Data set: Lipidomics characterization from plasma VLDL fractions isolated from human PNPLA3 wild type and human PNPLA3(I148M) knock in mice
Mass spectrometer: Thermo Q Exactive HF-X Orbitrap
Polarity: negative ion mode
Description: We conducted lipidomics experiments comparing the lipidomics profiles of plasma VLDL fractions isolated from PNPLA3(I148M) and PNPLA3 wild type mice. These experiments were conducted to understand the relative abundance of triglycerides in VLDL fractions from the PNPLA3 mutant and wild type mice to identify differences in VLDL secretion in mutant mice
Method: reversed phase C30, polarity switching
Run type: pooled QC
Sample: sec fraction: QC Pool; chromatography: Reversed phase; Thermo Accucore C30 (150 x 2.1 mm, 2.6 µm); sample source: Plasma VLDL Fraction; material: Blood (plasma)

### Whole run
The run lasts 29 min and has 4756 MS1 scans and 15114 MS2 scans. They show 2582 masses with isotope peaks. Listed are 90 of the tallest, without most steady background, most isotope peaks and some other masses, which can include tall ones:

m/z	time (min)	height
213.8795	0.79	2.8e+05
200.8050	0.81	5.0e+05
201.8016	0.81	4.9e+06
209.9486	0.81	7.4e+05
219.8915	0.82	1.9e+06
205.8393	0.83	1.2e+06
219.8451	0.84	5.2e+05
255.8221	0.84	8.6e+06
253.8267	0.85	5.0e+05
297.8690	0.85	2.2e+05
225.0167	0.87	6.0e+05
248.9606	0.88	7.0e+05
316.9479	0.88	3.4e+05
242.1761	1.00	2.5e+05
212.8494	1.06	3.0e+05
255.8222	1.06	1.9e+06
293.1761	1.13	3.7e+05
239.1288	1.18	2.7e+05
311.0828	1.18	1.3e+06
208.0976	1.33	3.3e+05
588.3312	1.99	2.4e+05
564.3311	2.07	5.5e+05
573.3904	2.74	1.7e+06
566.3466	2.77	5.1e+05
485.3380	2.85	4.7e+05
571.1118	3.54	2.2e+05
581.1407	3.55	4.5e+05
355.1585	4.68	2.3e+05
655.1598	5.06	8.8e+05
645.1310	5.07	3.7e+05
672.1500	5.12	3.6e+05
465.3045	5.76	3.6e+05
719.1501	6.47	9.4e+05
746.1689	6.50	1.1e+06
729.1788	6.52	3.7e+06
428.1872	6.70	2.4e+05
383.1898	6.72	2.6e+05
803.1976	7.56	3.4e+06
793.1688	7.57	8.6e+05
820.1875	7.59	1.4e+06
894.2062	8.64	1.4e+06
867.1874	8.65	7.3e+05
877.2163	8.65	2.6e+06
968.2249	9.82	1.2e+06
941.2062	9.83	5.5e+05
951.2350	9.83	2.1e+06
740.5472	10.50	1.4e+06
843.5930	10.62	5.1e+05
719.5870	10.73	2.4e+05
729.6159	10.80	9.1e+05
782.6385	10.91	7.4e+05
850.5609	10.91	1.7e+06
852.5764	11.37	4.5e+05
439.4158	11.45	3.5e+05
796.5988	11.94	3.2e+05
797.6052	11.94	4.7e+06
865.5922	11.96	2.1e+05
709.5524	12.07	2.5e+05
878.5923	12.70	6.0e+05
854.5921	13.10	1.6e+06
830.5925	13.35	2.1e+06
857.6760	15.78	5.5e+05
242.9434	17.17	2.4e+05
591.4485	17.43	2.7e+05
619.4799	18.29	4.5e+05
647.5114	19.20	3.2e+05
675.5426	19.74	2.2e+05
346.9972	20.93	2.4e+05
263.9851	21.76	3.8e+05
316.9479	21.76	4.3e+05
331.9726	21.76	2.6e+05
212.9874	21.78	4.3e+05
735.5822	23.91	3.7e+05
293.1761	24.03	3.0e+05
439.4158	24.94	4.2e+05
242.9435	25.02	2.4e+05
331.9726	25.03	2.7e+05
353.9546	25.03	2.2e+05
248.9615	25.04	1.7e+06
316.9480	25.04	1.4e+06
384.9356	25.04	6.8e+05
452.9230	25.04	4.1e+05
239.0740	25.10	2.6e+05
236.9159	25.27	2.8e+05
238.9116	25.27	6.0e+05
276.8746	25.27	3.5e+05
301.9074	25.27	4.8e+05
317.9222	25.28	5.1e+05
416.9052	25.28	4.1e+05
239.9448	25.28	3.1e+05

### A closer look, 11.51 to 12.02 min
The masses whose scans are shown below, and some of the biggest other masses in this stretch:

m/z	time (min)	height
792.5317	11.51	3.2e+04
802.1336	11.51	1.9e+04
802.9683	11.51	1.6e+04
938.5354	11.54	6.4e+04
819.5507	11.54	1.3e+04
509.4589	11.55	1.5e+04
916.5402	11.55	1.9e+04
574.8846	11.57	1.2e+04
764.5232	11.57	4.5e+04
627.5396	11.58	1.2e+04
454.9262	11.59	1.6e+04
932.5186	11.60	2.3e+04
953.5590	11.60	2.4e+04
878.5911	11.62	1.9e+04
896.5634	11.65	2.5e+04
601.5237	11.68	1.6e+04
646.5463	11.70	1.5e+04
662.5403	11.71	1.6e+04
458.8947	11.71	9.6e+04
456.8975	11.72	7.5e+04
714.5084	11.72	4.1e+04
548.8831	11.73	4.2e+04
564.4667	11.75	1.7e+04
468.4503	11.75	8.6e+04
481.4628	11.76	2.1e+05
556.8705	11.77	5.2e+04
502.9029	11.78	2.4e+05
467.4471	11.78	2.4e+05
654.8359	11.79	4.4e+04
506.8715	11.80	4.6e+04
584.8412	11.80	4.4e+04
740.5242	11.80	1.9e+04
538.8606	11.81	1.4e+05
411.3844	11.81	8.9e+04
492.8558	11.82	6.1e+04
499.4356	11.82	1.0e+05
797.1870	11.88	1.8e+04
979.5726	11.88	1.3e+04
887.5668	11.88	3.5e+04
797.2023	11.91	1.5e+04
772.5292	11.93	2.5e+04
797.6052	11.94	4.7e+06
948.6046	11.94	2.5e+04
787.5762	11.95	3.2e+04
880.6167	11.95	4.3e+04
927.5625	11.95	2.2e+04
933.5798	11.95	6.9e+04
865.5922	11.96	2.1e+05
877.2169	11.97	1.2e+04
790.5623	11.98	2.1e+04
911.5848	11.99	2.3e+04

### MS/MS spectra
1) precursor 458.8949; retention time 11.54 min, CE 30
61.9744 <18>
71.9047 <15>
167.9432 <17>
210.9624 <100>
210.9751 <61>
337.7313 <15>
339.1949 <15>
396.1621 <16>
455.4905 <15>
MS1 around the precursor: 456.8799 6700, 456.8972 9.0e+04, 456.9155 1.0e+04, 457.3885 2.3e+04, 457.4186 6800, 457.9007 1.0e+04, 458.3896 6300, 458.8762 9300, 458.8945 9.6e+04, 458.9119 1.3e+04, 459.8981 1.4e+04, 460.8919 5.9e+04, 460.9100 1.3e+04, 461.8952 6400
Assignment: Likely inorganic or metal-containing ion.

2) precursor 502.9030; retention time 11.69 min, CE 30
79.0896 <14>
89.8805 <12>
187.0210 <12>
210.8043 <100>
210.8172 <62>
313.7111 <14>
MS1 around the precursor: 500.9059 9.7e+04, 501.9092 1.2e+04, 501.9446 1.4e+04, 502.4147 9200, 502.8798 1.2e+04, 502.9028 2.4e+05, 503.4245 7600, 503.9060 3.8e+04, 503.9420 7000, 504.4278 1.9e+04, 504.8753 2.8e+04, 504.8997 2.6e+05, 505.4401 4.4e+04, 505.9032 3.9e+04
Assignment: Likely inorganic or metal-containing ion.

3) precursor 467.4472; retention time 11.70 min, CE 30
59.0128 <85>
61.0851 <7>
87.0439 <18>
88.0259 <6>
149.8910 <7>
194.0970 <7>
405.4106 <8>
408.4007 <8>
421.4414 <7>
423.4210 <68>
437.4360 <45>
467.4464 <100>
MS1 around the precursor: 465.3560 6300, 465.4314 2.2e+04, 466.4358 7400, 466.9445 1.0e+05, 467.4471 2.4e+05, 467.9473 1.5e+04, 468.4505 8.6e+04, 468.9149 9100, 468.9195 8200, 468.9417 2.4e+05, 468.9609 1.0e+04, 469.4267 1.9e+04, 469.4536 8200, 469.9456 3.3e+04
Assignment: The ion is C30H59O3-. Class: Fatty Acyls.
Peak assignments: 59.0128: C2H3O2- | 405.4106: C28H53O- loss of C2H6O2 | 421.4414: C29H57O- loss of CH2O2 | 423.4210: C28H55O2- loss of C2H4O | 437.4360: C29H57O2- loss of CH2O | 467.4464: precursor

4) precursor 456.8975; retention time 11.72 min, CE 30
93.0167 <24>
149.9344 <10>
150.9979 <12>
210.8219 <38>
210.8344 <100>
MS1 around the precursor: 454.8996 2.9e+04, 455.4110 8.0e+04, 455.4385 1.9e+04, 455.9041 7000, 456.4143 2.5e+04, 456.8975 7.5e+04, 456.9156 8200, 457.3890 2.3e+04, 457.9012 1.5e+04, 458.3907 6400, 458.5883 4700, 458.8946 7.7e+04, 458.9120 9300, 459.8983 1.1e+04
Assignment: Likely inorganic or metal-containing ion.

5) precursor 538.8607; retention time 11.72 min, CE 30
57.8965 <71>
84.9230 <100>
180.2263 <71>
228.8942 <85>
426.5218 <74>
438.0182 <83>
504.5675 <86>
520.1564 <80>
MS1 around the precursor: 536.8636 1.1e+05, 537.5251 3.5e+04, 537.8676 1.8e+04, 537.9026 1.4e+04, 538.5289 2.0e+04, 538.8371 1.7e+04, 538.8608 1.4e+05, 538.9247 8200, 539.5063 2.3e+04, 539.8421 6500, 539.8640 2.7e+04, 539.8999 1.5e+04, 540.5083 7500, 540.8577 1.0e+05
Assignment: Likely inorganic or metal-containing ion.

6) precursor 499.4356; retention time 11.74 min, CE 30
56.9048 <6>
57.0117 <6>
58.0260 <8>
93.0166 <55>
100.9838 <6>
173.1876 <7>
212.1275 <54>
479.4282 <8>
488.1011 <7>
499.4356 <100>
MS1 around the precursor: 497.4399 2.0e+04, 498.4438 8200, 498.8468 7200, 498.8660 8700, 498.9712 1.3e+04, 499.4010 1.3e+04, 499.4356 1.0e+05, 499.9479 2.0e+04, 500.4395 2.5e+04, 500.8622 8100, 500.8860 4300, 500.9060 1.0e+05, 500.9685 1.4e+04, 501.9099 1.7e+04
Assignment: Tentative composition C30H59O5-. This ion alone may not settle the call. Much of the strong signal is not assigned to this ion.

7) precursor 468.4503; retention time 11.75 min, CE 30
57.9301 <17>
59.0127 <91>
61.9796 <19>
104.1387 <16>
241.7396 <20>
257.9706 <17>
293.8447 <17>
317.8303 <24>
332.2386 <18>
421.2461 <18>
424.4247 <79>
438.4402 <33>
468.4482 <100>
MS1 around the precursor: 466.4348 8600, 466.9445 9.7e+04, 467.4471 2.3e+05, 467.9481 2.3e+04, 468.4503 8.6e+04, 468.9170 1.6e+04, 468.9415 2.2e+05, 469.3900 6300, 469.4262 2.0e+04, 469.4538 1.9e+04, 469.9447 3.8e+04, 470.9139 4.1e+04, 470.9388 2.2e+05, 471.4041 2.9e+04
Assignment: The ion is C30H59O3-. What was isolated is the M+1 isotope of that ion. The spectrum may be mixed.

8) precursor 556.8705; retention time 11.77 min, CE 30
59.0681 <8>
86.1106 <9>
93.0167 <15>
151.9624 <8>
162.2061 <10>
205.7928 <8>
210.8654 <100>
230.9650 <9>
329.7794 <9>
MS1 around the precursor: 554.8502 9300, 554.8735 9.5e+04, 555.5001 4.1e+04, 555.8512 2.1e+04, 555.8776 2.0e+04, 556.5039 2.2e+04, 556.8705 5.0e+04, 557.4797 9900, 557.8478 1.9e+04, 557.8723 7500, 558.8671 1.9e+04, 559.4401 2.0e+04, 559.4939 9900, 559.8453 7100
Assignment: Likely inorganic or metal-containing ion.

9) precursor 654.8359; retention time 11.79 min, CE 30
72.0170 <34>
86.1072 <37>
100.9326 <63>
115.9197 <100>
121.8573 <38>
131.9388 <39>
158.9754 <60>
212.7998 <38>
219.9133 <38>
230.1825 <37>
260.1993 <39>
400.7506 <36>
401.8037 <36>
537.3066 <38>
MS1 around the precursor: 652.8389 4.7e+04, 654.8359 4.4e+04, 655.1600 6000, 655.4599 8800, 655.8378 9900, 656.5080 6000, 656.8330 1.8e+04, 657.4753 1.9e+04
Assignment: Likely inorganic or metal-containing ion.

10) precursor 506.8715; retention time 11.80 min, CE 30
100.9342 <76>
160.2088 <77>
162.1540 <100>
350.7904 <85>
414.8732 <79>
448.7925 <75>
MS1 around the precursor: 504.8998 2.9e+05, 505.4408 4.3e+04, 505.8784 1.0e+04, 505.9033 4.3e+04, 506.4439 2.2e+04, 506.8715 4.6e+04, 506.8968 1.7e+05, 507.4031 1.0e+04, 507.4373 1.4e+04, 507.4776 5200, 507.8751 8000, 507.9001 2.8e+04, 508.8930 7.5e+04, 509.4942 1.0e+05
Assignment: Likely inorganic or metal-containing ion. The spectrum may be mixed.

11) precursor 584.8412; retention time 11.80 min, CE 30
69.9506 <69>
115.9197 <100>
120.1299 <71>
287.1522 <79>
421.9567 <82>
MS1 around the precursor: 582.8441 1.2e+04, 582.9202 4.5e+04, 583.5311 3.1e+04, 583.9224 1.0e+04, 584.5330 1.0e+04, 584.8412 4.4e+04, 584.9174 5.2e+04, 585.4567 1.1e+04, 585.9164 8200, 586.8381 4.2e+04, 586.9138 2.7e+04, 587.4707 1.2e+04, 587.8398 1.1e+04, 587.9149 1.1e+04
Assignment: Likely inorganic or metal-containing ion. The spectrum may be mixed.

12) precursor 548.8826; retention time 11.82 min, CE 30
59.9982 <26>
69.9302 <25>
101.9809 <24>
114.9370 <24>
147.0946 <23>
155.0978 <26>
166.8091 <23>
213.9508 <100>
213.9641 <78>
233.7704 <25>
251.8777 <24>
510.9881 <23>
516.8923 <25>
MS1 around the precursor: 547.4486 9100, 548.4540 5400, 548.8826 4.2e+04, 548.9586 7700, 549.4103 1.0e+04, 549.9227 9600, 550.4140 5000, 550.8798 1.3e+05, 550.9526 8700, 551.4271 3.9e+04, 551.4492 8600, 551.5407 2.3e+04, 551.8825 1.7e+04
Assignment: Likely inorganic or metal-containing ion.

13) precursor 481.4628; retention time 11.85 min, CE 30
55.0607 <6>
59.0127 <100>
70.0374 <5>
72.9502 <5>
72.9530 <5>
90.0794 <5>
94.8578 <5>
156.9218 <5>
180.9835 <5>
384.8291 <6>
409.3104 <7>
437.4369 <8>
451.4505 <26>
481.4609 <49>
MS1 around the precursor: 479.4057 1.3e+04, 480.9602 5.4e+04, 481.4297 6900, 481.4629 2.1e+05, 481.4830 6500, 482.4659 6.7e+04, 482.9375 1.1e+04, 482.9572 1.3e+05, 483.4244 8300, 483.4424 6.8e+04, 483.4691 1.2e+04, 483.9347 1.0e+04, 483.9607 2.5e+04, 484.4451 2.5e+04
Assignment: The ion is C31H61O3-.

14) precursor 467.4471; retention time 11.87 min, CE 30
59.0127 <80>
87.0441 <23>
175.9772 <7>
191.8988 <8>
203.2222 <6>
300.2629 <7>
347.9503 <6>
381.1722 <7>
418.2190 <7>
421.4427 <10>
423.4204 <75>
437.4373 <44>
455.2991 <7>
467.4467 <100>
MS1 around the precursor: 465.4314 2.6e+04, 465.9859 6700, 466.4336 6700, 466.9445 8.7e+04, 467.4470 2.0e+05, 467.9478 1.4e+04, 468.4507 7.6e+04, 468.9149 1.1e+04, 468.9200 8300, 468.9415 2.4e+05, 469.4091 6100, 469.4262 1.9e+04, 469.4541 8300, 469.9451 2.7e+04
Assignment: The ion is C30H59O3-.

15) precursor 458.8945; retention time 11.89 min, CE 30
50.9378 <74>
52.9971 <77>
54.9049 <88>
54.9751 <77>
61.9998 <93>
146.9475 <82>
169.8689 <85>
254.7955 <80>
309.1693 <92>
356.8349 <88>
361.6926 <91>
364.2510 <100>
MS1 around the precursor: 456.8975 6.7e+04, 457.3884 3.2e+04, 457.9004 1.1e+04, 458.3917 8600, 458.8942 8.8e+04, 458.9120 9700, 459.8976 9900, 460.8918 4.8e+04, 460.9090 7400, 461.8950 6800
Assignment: Likely inorganic or metal-containing ion.

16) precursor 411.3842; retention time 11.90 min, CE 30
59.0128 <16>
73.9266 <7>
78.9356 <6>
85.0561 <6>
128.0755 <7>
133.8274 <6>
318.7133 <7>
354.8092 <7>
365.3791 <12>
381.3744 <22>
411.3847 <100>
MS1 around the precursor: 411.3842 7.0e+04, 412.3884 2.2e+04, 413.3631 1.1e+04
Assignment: Tentative composition C26H51O3-.

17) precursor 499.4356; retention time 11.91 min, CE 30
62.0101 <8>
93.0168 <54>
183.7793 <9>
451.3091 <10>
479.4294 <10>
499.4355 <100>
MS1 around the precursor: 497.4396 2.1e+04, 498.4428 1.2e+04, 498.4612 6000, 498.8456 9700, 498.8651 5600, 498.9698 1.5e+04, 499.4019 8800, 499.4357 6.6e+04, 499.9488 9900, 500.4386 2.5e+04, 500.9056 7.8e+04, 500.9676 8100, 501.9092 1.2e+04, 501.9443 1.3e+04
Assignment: Tentative composition C30H59O5-. This ion alone may not settle the call.

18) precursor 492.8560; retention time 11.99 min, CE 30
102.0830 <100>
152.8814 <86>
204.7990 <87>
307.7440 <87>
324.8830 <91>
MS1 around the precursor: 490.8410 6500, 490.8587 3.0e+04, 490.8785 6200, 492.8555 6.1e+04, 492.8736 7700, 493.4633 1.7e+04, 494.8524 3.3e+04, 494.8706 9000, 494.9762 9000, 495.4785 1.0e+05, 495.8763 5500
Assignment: Likely inorganic or metal-containing ion.

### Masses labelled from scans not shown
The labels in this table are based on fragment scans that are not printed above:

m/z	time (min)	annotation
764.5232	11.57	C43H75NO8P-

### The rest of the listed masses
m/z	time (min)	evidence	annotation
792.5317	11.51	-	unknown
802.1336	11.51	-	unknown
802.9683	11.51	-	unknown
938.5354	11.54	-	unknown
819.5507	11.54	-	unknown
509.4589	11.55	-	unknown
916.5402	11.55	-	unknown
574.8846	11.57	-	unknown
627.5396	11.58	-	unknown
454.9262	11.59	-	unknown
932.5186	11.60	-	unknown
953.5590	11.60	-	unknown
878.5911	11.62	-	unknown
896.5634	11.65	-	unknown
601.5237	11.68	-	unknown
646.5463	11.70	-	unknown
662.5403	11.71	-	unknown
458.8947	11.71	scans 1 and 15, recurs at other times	probably an inorganic or metal-containing ion (perhaps background, or a peak's tail)
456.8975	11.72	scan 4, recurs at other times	probably an inorganic or metal-containing ion (perhaps background, or a peak's tail)
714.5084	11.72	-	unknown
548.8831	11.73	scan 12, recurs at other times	probably an inorganic or metal-containing ion (perhaps background, or a peak's tail)
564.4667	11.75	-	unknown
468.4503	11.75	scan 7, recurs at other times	perhaps an isotope peak of C30H59O3- (perhaps background, or a peak's tail)
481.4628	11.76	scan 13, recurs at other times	probably C31H61O3- (perhaps background, or a peak's tail)
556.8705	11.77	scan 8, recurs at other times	probably an inorganic or metal-containing ion (perhaps background, or a peak's tail)
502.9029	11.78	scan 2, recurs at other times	probably an inorganic or metal-containing ion (perhaps background, or a peak's tail)
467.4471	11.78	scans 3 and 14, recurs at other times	C30H59O3- (perhaps background, or a peak's tail)
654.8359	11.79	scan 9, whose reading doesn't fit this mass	unknown
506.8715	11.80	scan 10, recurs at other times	probably an inorganic or metal-containing ion (perhaps background, or a peak's tail)
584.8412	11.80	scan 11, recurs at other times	probably an inorganic or metal-containing ion (perhaps background, or a peak's tail)
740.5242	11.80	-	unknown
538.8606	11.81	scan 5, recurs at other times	probably an inorganic or metal-containing ion (perhaps background, or a peak's tail)
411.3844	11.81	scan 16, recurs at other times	tentatively C26H51O3- (perhaps background, or a peak's tail)
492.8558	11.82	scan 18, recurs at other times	probably an inorganic or metal-containing ion (perhaps background, or a peak's tail)
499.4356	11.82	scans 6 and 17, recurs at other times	tentatively C30H59O5- (the spectrum may be mixed) (perhaps background, or a peak's tail)
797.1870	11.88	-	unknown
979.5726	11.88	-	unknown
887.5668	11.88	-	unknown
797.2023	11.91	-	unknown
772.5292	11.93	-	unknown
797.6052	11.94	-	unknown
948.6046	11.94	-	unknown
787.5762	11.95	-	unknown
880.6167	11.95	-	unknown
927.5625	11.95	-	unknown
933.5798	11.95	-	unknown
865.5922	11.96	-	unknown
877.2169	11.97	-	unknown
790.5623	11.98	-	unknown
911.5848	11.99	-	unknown